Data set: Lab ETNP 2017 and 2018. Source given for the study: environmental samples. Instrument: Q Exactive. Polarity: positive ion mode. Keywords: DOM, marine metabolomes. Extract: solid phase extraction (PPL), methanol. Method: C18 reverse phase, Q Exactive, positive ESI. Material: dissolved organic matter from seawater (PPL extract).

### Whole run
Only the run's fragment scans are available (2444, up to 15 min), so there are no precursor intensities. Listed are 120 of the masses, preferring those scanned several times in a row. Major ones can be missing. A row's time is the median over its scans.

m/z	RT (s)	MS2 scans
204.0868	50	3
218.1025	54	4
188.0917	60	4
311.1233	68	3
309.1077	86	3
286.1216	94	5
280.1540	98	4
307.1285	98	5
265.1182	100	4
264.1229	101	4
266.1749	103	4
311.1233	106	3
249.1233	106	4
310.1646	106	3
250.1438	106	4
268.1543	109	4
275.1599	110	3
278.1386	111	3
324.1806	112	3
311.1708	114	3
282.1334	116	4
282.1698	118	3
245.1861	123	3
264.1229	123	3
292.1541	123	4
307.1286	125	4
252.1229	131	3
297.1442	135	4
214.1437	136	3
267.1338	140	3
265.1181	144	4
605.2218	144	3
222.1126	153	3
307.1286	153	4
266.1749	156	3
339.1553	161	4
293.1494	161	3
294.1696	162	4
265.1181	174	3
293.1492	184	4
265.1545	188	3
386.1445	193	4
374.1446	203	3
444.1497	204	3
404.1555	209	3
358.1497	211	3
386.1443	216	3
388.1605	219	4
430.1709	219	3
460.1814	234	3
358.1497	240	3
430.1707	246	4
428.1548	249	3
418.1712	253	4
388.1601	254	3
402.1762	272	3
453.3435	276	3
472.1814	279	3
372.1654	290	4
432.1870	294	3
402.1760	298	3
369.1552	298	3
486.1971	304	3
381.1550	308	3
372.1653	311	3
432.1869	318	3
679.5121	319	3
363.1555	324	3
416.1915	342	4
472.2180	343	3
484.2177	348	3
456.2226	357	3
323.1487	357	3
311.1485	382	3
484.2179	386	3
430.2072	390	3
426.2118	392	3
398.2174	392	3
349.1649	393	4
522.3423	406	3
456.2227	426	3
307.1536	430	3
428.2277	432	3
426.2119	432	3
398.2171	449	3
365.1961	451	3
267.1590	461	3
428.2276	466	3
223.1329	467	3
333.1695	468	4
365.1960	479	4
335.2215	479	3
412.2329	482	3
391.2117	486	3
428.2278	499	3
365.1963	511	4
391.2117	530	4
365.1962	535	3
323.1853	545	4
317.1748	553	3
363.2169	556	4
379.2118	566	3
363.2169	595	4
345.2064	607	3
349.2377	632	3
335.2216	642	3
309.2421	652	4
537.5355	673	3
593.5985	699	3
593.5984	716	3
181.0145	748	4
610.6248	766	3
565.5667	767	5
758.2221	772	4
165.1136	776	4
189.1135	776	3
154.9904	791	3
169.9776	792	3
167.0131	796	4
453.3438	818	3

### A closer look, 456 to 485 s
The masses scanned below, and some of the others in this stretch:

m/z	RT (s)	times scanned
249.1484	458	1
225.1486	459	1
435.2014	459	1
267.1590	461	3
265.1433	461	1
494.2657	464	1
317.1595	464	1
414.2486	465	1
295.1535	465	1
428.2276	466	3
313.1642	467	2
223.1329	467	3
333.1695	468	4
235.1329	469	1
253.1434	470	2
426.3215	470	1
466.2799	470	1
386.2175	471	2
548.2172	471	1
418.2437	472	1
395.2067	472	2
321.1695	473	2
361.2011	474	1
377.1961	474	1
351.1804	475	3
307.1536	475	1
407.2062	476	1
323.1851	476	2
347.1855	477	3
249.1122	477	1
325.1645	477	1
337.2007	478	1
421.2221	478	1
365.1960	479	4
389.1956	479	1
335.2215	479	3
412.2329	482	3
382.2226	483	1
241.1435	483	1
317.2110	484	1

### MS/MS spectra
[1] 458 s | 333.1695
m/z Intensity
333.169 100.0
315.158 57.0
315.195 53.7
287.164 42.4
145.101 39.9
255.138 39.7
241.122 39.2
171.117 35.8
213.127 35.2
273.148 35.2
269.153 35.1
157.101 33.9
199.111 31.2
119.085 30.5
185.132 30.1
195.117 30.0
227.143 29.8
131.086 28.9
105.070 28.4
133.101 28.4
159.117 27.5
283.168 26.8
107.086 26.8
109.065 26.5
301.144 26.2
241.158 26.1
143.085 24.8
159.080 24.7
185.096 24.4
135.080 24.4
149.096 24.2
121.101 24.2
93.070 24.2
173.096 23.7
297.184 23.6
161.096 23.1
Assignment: Composition C19H25O5+; not identified further.
Assigned peaks: 93.070: C7H9+ | 105.070: C8H9+ | 107.086: C8H11+ | 109.065: C7H9O+ | 119.085: C9H11+ | 121.101: C9H13+ | 131.086: C10H11+ | 143.085: C11H11+ | 149.096: C10H13O+ | 159.080: C11H11O+ | 159.117: C12H15+ | 161.096: C11H13O+ | 171.117: C13H15+ | 173.096: C12H13O+ | 185.096: C13H13O+ | 185.132: C14H17+ | 195.117: C15H15+ | 199.111: C14H15O+ | 213.127: C15H17O+ | 227.143: C16H19O+ | 241.122: C16H17O2+ (loss of C3H8O3) | 241.158: C17H21O+ (loss of C2H4O4) | 255.138: C17H19O2+ (loss of C2H6O3) | 269.153: C18H21O2+ (loss of CH2O2 + H2O) | 273.148: C17H21O3+ (loss of C2H4O2) | 287.164: C18H23O3+ (loss of CH2O2) | 301.144: C18H21O4+ (loss of CH4O) | 315.158: C19H23O4+ (loss of H2O) | 333.169: C19H25O5+ (precursor)

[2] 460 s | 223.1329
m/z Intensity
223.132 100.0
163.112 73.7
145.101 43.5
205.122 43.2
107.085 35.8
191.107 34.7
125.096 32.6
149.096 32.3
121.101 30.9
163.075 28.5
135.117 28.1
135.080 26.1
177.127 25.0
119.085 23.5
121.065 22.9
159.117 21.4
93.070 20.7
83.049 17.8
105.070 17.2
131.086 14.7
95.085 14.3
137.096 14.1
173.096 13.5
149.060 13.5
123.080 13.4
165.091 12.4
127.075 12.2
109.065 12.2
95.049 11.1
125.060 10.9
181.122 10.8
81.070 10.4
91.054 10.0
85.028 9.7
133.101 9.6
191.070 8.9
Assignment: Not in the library, but it fragments like Eremofortin B (CC(C)=C1CC2(C)C(=CC1=O)C1OC1C(O)C2C) offset by -26.0157 = -C2H2. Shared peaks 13, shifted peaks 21. Likely C13H18O3, observed as [M+H]+. Likely change: C2H2 fewer. The formula is firmer than the structure.
Assigned peaks: 81.070: C6H9+ | 83.049: C5H7O+ | 93.070: C7H9+ | 95.049: C6H7O+ | 95.085: C7H11+ | 105.070: C8H9+ | 107.085: C8H11+ | 109.065: C7H9O+ | 119.085: C9H11+ | 121.065: C8H9O+ | 121.101: C9H13+ | 123.080: C8H11O+ | 125.060: C7H9O2+ (loss of C6H10O) | 125.096: C8H13O+ (loss of C5H6O2) | 131.086: C10H11+ (loss of C3H8O3) | 135.117: C10H15+ (loss of C3H4O3) | 137.096: C9H13O+ (loss of C4H6O2) | 149.096: C10H13O+ (loss of C3H6O2) | 159.117: C12H15+ (loss of CH2O2 + H2O) | 163.075: C10H11O2+ (loss of C3H8O) | 163.112: C11H15O+ (loss of C2H4O2) | 165.091: C10H13O2+ (loss of C3H6O) | 173.096: C12H13O+ | 177.127: C12H17O+ (loss of CH2O2) | 191.107: C12H15O2+ (loss of CH4O) | 205.122: C13H17O2+ (loss of H2O) | 223.132: C13H19O3+ (precursor)

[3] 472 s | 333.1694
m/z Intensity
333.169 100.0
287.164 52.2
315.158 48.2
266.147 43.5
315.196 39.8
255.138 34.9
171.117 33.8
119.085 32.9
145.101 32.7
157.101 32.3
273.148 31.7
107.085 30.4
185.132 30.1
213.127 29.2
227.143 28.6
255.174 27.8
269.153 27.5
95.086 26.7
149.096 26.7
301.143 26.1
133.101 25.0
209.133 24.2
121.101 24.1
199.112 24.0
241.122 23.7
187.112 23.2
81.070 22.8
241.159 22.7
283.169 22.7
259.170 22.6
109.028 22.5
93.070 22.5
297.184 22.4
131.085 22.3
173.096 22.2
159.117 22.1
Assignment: Composition C19H25O5+; not identified further.
Assigned peaks: 81.070: C6H9+ | 93.070: C7H9+ | 95.086: C7H11+ | 107.085: C8H11+ | 109.028: C6H5O2+ | 119.085: C9H11+ | 121.101: C9H13+ | 131.085: C10H11+ | 149.096: C10H13O+ | 159.117: C12H15+ | 171.117: C13H15+ | 173.096: C12H13O+ | 185.132: C14H17+ | 187.112: C13H15O+ | 199.112: C14H15O+ | 209.133: C16H17+ | 213.127: C15H17O+ | 227.143: C16H19O+ | 241.122: C16H17O2+ (loss of C3H8O3) | 241.159: C17H21O+ (loss of C2H4O4) | 255.138: C17H19O2+ (loss of C2H6O3) | 255.174: C18H23O+ (loss of CH2O4) | 259.170: C17H23O2+ (loss of C2H2O3) | 269.153: C18H21O2+ (loss of CH2O2 + H2O) | 273.148: C17H21O3+ (loss of C2H4O2) | 287.164: C18H23O3+ (loss of CH2O2) | 301.143: C18H21O4+ (loss of CH4O) | 315.158: C19H23O4+ (loss of H2O) | 333.169: C19H25O5+ (precursor)

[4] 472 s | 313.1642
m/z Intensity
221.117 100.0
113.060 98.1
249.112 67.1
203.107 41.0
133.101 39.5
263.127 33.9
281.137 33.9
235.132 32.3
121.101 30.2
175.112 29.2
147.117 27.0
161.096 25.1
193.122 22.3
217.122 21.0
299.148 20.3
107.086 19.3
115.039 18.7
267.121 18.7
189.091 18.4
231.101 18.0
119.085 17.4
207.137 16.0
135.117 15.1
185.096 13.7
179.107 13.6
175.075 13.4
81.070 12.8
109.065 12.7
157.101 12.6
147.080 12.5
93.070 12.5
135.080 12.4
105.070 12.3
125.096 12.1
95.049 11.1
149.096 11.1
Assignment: C16H25O6+; most likely C16H24O6 as [M+H]+. No structure assigned.
Assigned peaks: 81.070: C6H9+ | 93.070: C7H9+ | 95.049: C6H7O+ | 105.070: C8H9+ | 107.086: C8H11+ | 109.065: C7H9O+ | 113.060: C6H9O2+ | 115.039: C5H7O3+ | 119.085: C9H11+ | 121.101: C9H13+ | 125.096: C8H13O+ | 135.117: C10H15+ | 147.080: C10H11O+ | 147.117: C11H15+ | 149.096: C10H13O+ | 161.096: C11H13O+ | 175.112: C12H15O+ | 179.107: C11H15O2+ | 185.096: C13H13O+ | 193.122: C12H17O2+ | 203.107: C13H15O2+ | 217.122: C14H17O2+ | 221.117: C13H17O3+ (loss of C3H8O3) | 231.101: C14H15O3+ | 249.112: C14H17O4+ | 263.127: C15H19O4+ | 281.137: C15H21O5+ (loss of CH4O) | 299.148: C15H23O6+ (loss of CH2)

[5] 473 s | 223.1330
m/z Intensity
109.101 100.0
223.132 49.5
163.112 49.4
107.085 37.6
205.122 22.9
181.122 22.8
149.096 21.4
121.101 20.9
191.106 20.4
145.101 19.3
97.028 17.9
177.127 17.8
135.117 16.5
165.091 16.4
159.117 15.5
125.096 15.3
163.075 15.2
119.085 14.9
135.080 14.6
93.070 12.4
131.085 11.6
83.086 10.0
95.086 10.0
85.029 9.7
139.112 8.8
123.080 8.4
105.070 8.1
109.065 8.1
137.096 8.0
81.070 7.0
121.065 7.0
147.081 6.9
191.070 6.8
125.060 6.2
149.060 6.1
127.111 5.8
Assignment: C13H19O3+; most likely C13H18O3 as [M+H]+. No structure assigned.
Assigned peaks: 81.070: C6H9+ | 83.086: C6H11+ | 85.029: C4H5O2+ | 93.070: C7H9+ | 95.086: C7H11+ | 97.028: C5H5O2+ | 105.070: C8H9+ | 107.085: C8H11+ | 109.065: C7H9O+ | 109.101: C8H13+ | 119.085: C9H11+ | 121.065: C8H9O+ | 121.101: C9H13+ | 123.080: C8H11O+ | 125.060: C7H9O2+ (loss of C6H10O) | 125.096: C8H13O+ (loss of C5H6O2) | 127.111: C8H15O+ (loss of C5H4O2) | 131.085: C10H11+ (loss of C3H8O3) | 135.117: C10H15+ (loss of C3H4O3) | 137.096: C9H13O+ (loss of C4H6O2) | 139.112: C9H15O+ (loss of C4H4O2) | 147.081: C10H11O+ (loss of C3H8O2) | 149.060: C9H9O2+ (loss of C4H10O) | 149.096: C10H13O+ (loss of C3H6O2) | 159.117: C12H15+ (loss of CH2O2 + H2O) | 163.075: C10H11O2+ (loss of C3H8O) | 163.112: C11H15O+ (loss of C2H4O2) | 165.091: C10H13O2+ (loss of C3H6O) | 177.127: C12H17O+ (loss of CH2O2) | 181.122: C11H17O2+ (loss of C2H2O) | 191.106: C12H15O2+ (loss of CH4O) | 205.122: C13H17O2+ (loss of H2O) | 223.132: C13H19O3+ (precursor)

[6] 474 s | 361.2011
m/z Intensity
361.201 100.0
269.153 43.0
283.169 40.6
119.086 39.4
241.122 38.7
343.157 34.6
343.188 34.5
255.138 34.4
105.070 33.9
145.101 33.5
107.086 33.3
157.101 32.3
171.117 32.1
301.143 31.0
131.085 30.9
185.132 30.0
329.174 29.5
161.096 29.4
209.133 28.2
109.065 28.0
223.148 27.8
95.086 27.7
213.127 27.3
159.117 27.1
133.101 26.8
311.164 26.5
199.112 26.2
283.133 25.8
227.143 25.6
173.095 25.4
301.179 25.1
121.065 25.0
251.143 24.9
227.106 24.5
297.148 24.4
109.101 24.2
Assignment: Composition C21H29O5+; not identified further.
Assigned peaks: 95.086: C7H11+ | 105.070: C8H9+ | 107.086: C8H11+ | 109.065: C7H9O+ | 109.101: C8H13+ | 119.086: C9H11+ | 121.065: C8H9O+ | 131.085: C10H11+ | 159.117: C12H15+ | 161.096: C11H13O+ | 171.117: C13H15+ | 173.095: C12H13O+ | 185.132: C14H17+ | 199.112: C14H15O+ | 209.133: C16H17+ | 213.127: C15H17O+ | 223.148: C17H19+ | 227.106: C15H15O2+ | 227.143: C16H19O+ | 241.122: C16H17O2+ | 251.143: C18H19O+ | 255.138: C17H19O2+ | 269.153: C18H21O2+ (loss of C3H8O3) | 283.133: C18H19O3+ | 283.169: C19H23O2+ (loss of C2H6O3) | 297.148: C19H21O3+ | 301.143: C18H21O4+ (loss of C3H8O) | 301.179: C19H25O3+ (loss of C2H4O2) | 311.164: C20H23O3+ | 329.174: C20H25O4+ (loss of CH4O) | 361.201: C21H29O5+ (precursor)

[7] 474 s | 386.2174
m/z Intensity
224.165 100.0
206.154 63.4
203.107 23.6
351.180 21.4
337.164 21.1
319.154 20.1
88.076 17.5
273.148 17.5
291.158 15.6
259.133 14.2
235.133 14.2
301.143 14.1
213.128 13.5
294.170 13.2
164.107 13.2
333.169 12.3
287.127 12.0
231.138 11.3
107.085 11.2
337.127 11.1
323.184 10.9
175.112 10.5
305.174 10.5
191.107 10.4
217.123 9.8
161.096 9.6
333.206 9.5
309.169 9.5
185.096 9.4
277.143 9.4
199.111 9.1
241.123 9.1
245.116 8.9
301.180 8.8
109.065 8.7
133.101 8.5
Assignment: Composition C19H32NO7+; not identified further.
Assigned peaks: 88.076: C4H10NO+ | 107.085: C8H11+ | 109.065: C7H9O+ | 161.096: C11H13O+ | 164.107: C10H14NO+ | 175.112: C12H15O+ | 185.096: C13H13O+ | 191.107: C12H15O2+ | 199.111: C14H15O+ | 203.107: C13H15O2+ | 206.154: C13H20NO+ | 224.165: C13H22NO2+ | 235.133: C14H19O3+ | 241.123: C16H17O2+ | 259.133: C16H19O3+ | 273.148: C17H21O3+ | 277.143: C16H21O4+ | 287.127: C17H19O4+ | 291.158: C17H23O4+ | 294.170: C16H24NO4+ (loss of C3H8O3) | 301.143: C18H21O4+ | 305.174: C18H25O4+ | 309.169: C17H25O5+ (loss of C2H7NO2) | 319.154: C18H23O5+ | 323.184: C18H27O5+ (loss of CH5NO2) | 333.169: C19H25O5+ (loss of 2 H2O + NH3) | 337.164: C18H25O6+ | 351.180: C19H27O6+ (loss of H2O + NH3)

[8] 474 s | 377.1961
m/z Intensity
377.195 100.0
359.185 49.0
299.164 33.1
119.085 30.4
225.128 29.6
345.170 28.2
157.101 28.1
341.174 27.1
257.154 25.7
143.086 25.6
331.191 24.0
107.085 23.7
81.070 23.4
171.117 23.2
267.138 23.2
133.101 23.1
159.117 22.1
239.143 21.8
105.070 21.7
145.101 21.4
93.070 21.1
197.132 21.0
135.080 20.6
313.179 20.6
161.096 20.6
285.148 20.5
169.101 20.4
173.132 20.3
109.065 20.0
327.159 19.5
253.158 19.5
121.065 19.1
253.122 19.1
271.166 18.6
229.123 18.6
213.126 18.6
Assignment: Composition C21H29O6+; not identified further.
Assigned peaks: 81.070: C6H9+ | 93.070: C7H9+ | 105.070: C8H9+ | 107.085: C8H11+ | 109.065: C7H9O+ | 119.085: C9H11+ | 121.065: C8H9O+ | 143.086: C11H11+ | 159.117: C12H15+ | 161.096: C11H13O+ | 169.101: C13H13+ | 171.117: C13H15+ | 173.132: C13H17+ | 197.132: C15H17+ | 225.128: C16H17O+ | 229.123: C15H17O2+ | 239.143: C17H19O+ | 253.158: C18H21O+ | 257.154: C17H21O2+ | 267.138: C18H19O2+ | 285.148: C18H21O3+ (loss of C3H8O3) | 299.164: C19H23O3+ (loss of C2H6O3) | 313.179: C20H25O3+ (loss of CH2O2 + H2O) | 327.159: C20H23O4+ | 331.191: C20H27O4+ (loss of CH2O2) | 341.174: C21H25O4+ (loss of 2 H2O) | 345.170: C20H25O5+ (loss of CH4O) | 359.185: C21H27O5+ (loss of H2O) | 377.195: C21H29O6+ (precursor)

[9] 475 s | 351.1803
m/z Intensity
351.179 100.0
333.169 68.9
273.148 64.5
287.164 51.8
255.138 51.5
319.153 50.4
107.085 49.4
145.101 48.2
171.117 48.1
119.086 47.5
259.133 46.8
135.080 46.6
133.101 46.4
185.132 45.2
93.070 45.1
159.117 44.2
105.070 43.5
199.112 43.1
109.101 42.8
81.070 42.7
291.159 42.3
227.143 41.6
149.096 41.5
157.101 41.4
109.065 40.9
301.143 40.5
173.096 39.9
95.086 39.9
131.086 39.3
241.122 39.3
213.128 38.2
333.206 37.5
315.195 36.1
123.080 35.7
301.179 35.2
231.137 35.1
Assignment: Composition C19H27O6+; not identified further.
Assigned peaks: 81.070: C6H9+ | 93.070: C7H9+ | 95.086: C7H11+ | 105.070: C8H9+ | 107.085: C8H11+ | 109.065: C7H9O+ | 109.101: C8H13+ | 119.086: C9H11+ | 123.080: C8H11O+ | 131.086: C10H11+ | 149.096: C10H13O+ | 159.117: C12H15+ | 171.117: C13H15+ | 173.096: C12H13O+ | 185.132: C14H17+ | 199.112: C14H15O+ | 213.128: C15H17O+ | 227.143: C16H19O+ | 231.137: C15H19O2+ | 241.122: C16H17O2+ | 255.138: C17H19O2+ | 259.133: C16H19O3+ (loss of C3H8O3) | 273.148: C17H21O3+ (loss of C2H6O3) | 287.164: C18H23O3+ (loss of CH2O2 + H2O) | 291.159: C17H23O4+ (loss of C2H4O2) | 301.143: C18H21O4+ | 319.153: C18H23O5+ (loss of CH4O) | 333.169: C19H25O5+ (loss of H2O) | 351.179: C19H27O6+ (precursor)

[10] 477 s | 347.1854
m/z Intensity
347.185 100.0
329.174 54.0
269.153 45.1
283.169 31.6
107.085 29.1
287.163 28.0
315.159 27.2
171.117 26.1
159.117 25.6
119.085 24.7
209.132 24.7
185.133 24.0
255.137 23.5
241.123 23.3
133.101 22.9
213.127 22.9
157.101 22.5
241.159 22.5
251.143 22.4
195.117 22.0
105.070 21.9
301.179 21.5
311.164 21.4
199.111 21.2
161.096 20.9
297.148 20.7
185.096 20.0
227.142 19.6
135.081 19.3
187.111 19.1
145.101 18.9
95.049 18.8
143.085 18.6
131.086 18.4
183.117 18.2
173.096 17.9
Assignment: Composition C20H27O5+; not identified further.
Assigned peaks: 95.049: C6H7O+ | 105.070: C8H9+ | 107.085: C8H11+ | 119.085: C9H11+ | 131.086: C10H11+ | 143.085: C11H11+ | 159.117: C12H15+ | 161.096: C11H13O+ | 171.117: C13H15+ | 173.096: C12H13O+ | 183.117: C14H15+ | 185.096: C13H13O+ | 185.133: C14H17+ | 187.111: C13H15O+ | 195.117: C15H15+ | 199.111: C14H15O+ | 209.132: C16H17+ | 213.127: C15H17O+ | 227.142: C16H19O+ | 241.123: C16H17O2+ | 241.159: C17H21O+ | 251.143: C18H19O+ | 255.137: C17H19O2+ (loss of C3H8O3) | 269.153: C18H21O2+ (loss of C2H6O3) | 283.169: C19H23O2+ (loss of CH2O2 + H2O) | 287.163: C18H23O3+ (loss of C2H4O2) | 297.148: C19H21O3+ | 301.179: C19H25O3+ (loss of CH2O2) | 311.164: C20H23O3+ (loss of 2 H2O) | 315.159: C19H23O4+ (loss of CH4O) | 329.174: C20H25O4+ (loss of H2O) | 347.185: C20H27O5+ (precursor)

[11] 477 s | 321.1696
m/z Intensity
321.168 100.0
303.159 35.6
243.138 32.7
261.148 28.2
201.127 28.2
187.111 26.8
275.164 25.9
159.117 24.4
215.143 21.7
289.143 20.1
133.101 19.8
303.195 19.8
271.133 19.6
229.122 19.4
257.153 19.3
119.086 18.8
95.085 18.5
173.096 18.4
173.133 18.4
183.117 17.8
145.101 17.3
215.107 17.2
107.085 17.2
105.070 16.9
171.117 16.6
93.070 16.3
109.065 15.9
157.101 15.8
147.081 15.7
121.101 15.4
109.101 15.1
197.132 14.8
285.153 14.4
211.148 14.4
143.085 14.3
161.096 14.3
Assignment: C18H25O5+; most likely C18H24O5 as [M+H]+. No structure assigned.
Assigned peaks: 93.070: C7H9+ | 95.085: C7H11+ | 105.070: C8H9+ | 107.085: C8H11+ | 109.065: C7H9O+ | 109.101: C8H13+ | 119.086: C9H11+ | 121.101: C9H13+ | 143.085: C11H11+ | 147.081: C10H11O+ | 159.117: C12H15+ | 161.096: C11H13O+ | 171.117: C13H15+ | 173.096: C12H13O+ | 173.133: C13H17+ | 183.117: C14H15+ | 187.111: C13H15O+ | 197.132: C15H17+ | 201.127: C14H17O+ | 211.148: C16H19+ | 215.107: C14H15O2+ | 215.143: C15H19O+ | 229.122: C15H17O2+ (loss of C3H8O3) | 243.138: C16H19O2+ (loss of C2H6O3) | 257.153: C17H21O2+ (loss of CH2O2 + H2O) | 261.148: C16H21O3+ (loss of C2H4O2) | 271.133: C17H19O3+ | 275.164: C17H23O3+ (loss of CH2O2) | 289.143: C17H21O4+ (loss of CH4O) | 303.159: C18H23O4+ (loss of H2O) | 321.168: C18H25O5+ (precursor)

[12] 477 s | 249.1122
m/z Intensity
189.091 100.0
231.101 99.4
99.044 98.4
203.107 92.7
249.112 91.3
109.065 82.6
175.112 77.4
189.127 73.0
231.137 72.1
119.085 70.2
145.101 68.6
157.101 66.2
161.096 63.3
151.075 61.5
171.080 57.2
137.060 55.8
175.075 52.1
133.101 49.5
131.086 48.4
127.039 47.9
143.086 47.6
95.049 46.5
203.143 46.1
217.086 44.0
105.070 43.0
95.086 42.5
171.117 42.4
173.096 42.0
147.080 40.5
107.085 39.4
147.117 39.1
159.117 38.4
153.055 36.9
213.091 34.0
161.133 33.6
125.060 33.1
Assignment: Composition C14H17O4+; not identified further.
Candidates for C14H16O4 [M+H]+, with the chance of each: Mycorradicin, CC(C=CC(=O)O)=CC=CC=C(C)C=CC(=O)O 0.15 | Dykellic acid, C=C1C=C(CCC(=O)O)C(=O)OC1C=CC=CC 0.04 | something else 0.81
Assigned peaks: 95.049: C6H7O+ | 95.086: C7H11+ | 99.044: C5H7O2+ | 105.070: C8H9+ | 107.085: C8H11+ | 109.065: C7H9O+ | 119.085: C9H11+ | 125.060: C7H9O2+ | 127.039: C6H7O3+ | 131.086: C10H11+ | 137.060: C8H9O2+ | 143.086: C11H11+ | 147.080: C10H11O+ | 147.117: C11H15+ | 151.075: C9H11O2+ (loss of C5H6O2) | 153.055: C8H9O3+ (loss of C6H8O) | 159.117: C12H15+ (loss of C2H2O4) | 161.096: C11H13O+ (loss of C3H4O3) | 161.133: C12H17+ (loss of C2O4) | 171.080: C12H11O+ (loss of C2H6O3) | 171.117: C13H15+ (loss of CH2O4) | 173.096: C12H13O+ (loss of C2H4O3) | 175.075: C11H11O2+ (loss of C3H6O2) | 175.112: C12H15O+ (loss of C2H2O3) | 189.091: C12H13O2+ (loss of C2H4O2) | 203.107: C13H15O2+ (loss of CH2O2) | 213.091: C14H13O2+ (loss of 2 H2O) | 217.086: C13H13O3+ (loss of CH4O) | 231.101: C14H15O3+ (loss of H2O) | 249.112: C14H17O4+ (precursor)

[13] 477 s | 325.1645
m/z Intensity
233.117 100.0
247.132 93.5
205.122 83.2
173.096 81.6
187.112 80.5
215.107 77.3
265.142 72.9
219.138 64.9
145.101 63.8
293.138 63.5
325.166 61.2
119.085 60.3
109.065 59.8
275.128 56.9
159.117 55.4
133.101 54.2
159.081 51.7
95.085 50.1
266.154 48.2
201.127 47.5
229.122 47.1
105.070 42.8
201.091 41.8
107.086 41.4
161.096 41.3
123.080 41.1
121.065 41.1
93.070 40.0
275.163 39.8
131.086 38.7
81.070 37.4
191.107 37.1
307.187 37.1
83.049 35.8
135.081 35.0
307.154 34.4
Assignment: C17H25O6+; most likely C17H24O6 as [M+H]+. No structure assigned.
Assigned peaks: 81.070: C6H9+ | 83.049: C5H7O+ | 93.070: C7H9+ | 95.085: C7H11+ | 105.070: C8H9+ | 107.086: C8H11+ | 109.065: C7H9O+ | 119.085: C9H11+ | 121.065: C8H9O+ | 123.080: C8H11O+ | 131.086: C10H11+ | 159.081: C11H11O+ | 159.117: C12H15+ | 161.096: C11H13O+ | 173.096: C12H13O+ | 187.112: C13H15O+ | 191.107: C12H15O2+ | 201.127: C14H17O+ | 205.122: C13H17O2+ | 215.107: C14H15O2+ | 219.138: C14H19O2+ | 229.122: C15H17O2+ | 233.117: C14H17O3+ (loss of C3H8O3) | 247.132: C15H19O3+ (loss of C2H6O3) | 275.128: C16H19O4+ | 293.138: C16H21O5+ (loss of CH4O) | 307.154: C17H23O5+ (loss of H2O) | 325.166: C17H25O6+ (precursor)

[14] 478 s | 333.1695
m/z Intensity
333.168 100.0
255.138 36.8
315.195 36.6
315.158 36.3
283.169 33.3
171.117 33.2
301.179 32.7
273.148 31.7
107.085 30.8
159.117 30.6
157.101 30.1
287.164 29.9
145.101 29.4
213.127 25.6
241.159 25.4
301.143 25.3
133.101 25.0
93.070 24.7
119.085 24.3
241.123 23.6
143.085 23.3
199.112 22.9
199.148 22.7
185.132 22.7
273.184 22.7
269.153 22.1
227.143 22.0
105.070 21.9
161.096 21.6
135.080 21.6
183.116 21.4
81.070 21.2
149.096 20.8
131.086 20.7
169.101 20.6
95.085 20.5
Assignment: Composition C19H25O5+; not identified further.
Assigned peaks: 81.070: C6H9+ | 93.070: C7H9+ | 95.085: C7H11+ | 105.070: C8H9+ | 107.085: C8H11+ | 119.085: C9H11+ | 131.086: C10H11+ | 143.085: C11H11+ | 149.096: C10H13O+ | 159.117: C12H15+ | 161.096: C11H13O+ | 169.101: C13H13+ | 171.117: C13H15+ | 183.116: C14H15+ | 185.132: C14H17+ | 199.112: C14H15O+ | 199.148: C15H19+ | 213.127: C15H17O+ | 227.143: C16H19O+ | 241.123: C16H17O2+ (loss of C3H8O3) | 241.159: C17H21O+ (loss of C2H4O4) | 255.138: C17H19O2+ (loss of C2H6O3) | 269.153: C18H21O2+ (loss of CH2O2 + H2O) | 273.148: C17H21O3+ (loss of C2H4O2) | 287.164: C18H23O3+ (loss of CH2O2) | 301.143: C18H21O4+ (loss of CH4O) | 315.158: C19H23O4+ (loss of H2O) | 333.168: C19H25O5+ (precursor)

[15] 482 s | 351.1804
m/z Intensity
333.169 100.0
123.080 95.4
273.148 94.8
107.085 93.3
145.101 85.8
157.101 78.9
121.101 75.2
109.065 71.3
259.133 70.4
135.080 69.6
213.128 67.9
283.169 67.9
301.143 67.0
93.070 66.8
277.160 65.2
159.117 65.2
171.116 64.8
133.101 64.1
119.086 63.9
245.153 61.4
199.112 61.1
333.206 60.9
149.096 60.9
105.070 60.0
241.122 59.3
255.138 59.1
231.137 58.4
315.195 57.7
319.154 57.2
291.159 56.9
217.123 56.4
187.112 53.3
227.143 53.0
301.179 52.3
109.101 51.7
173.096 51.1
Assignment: C19H27O6+; most likely C19H26O6 as [M+H]+. No structure assigned.
Assigned peaks: 93.070: C7H9+ | 105.070: C8H9+ | 107.085: C8H11+ | 109.065: C7H9O+ | 109.101: C8H13+ | 119.086: C9H11+ | 121.101: C9H13+ | 123.080: C8H11O+ | 149.096: C10H13O+ | 159.117: C12H15+ | 171.116: C13H15+ | 173.096: C12H13O+ | 187.112: C13H15O+ | 199.112: C14H15O+ | 213.128: C15H17O+ | 217.123: C14H17O2+ | 227.143: C16H19O+ | 241.122: C16H17O2+ | 245.153: C16H21O2+ | 255.138: C17H19O2+ | 259.133: C16H19O3+ (loss of C3H8O3) | 273.148: C17H21O3+ (loss of C2H6O3) | 291.159: C17H23O4+ (loss of C2H4O2) | 301.143: C18H21O4+ | 319.154: C18H23O5+ (loss of CH4O) | 333.169: C19H25O5+ (loss of H2O)

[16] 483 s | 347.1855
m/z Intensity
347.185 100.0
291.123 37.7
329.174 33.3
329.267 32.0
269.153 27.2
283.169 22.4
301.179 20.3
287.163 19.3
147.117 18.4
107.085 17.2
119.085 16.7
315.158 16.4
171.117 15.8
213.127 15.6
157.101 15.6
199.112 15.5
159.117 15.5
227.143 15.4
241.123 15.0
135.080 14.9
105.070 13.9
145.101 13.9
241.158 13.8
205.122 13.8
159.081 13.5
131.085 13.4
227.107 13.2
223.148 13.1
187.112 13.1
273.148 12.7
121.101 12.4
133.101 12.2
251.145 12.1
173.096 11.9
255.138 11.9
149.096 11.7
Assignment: Composition C20H27O5+; not identified further.
Assigned peaks: 105.070: C8H9+ | 107.085: C8H11+ | 119.085: C9H11+ | 121.101: C9H13+ | 131.085: C10H11+ | 147.117: C11H15+ | 149.096: C10H13O+ | 159.081: C11H11O+ | 159.117: C12H15+ | 171.117: C13H15+ | 173.096: C12H13O+ | 187.112: C13H15O+ | 199.112: C14H15O+ | 205.122: C13H17O2+ | 213.127: C15H17O+ | 223.148: C17H19+ | 227.107: C15H15O2+ | 227.143: C16H19O+ | 241.123: C16H17O2+ | 241.158: C17H21O+ | 255.138: C17H19O2+ (loss of C3H8O3) | 269.153: C18H21O2+ (loss of C2H6O3) | 273.148: C17H21O3+ (loss of C3H6O2) | 283.169: C19H23O2+ (loss of CH2O2 + H2O) | 287.163: C18H23O3+ (loss of C2H4O2) | 291.123: C16H19O5+ (loss of C4H8) | 301.179: C19H25O3+ (loss of CH2O2) | 315.158: C19H23O4+ (loss of CH4O) | 329.174: C20H25O4+ (loss of H2O) | 347.185: C20H27O5+ (precursor)

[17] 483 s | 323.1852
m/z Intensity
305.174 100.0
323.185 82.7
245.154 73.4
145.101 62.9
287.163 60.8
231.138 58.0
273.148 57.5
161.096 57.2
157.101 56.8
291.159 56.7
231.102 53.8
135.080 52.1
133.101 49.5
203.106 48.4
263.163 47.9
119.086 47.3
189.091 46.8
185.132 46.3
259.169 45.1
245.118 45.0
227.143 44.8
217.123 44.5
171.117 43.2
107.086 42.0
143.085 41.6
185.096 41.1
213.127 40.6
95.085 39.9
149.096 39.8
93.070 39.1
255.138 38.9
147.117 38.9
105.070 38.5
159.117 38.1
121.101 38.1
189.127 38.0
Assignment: Composition C18H27O5+; not identified further.
Assigned peaks: 93.070: C7H9+ | 95.085: C7H11+ | 105.070: C8H9+ | 107.086: C8H11+ | 119.086: C9H11+ | 121.101: C9H13+ | 143.085: C11H11+ | 147.117: C11H15+ | 149.096: C10H13O+ | 159.117: C12H15+ | 161.096: C11H13O+ | 171.117: C13H15+ | 185.132: C14H17+ | 189.091: C12H13O2+ | 189.127: C13H17O+ | 203.106: C13H15O2+ | 213.127: C15H17O+ | 217.123: C14H17O2+ | 227.143: C16H19O+ | 231.138: C15H19O2+ (loss of C3H8O3) | 245.118: C15H17O3+ | 245.154: C16H21O2+ (loss of C2H6O3) | 255.138: C17H19O2+ | 259.169: C17H23O2+ (loss of CH2O2 + H2O) | 263.163: C16H23O3+ (loss of C2H4O2) | 273.148: C17H21O3+ | 287.163: C18H23O3+ (loss of 2 H2O) | 291.159: C17H23O4+ (loss of CH4O) | 305.174: C18H25O4+ (loss of H2O) | 323.185: C18H27O5+ (precursor)

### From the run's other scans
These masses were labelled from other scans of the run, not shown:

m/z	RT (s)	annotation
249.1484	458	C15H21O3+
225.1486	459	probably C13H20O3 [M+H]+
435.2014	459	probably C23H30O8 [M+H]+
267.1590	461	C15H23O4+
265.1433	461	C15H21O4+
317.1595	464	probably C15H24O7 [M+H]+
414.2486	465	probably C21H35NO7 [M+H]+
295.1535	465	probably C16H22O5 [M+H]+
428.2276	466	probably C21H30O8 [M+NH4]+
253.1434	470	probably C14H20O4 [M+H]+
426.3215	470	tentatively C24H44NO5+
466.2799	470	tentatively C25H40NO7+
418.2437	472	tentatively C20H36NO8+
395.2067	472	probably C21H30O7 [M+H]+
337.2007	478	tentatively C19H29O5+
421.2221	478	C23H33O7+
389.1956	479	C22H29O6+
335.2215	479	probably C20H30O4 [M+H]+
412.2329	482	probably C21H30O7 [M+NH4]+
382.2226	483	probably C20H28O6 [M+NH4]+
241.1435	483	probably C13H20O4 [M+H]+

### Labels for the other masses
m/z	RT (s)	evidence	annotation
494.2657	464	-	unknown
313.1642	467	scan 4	probably C16H24O6 [M+H]+
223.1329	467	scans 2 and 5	probably C13H18O3 [M+H]+
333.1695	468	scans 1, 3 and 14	C19H25O5+
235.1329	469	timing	probably [M+H-H2O]+ of the molecule that gives 253.1434 (C14H20O4)
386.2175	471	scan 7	C19H32NO7+
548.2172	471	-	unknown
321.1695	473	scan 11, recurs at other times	probably C18H24O5 [M+H]+ (perhaps background, or a peak's tail)
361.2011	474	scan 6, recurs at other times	C21H29O5+ (perhaps background, or a peak's tail)
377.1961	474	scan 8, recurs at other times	C21H29O6+ (perhaps background, or a peak's tail)
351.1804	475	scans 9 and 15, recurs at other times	probably C19H26O6 [M+H]+ (perhaps background, or a peak's tail)
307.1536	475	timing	probably [M+H-H2O]+ of the molecule that gives 325.1645 (C17H24O6)
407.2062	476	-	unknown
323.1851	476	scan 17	C18H27O5+
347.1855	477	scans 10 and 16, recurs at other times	C20H27O5+ (perhaps background, or a peak's tail)
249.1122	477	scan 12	C14H17O4+
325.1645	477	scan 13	probably C17H24O6 [M+H]+
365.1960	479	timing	probably [M+H]+ of the molecule that gives 382.2226 (C20H28O6)
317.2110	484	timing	probably [M+H-H2O]+ of the molecule that gives 335.2215 (C20H30O4)

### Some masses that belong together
- At 470 s, 2 masses probably come from one molecule, C14H20O4: 253.1434 [M+H]+ and 235.1329 [M+H-H2O]+.
- At 477 s, 2 masses probably come from one molecule, C17H24O6: 325.1645 [M+H]+ and 307.1536 [M+H-H2O]+.
- At 479 s, 2 masses probably come from one molecule, C20H30O4: 335.2215 [M+H]+ and 317.2110 [M+H-H2O]+.
- At 483 s, 2 masses probably come from one molecule, C20H28O6: 382.2226 [M+NH4]+ and 365.1960 [M+H]+.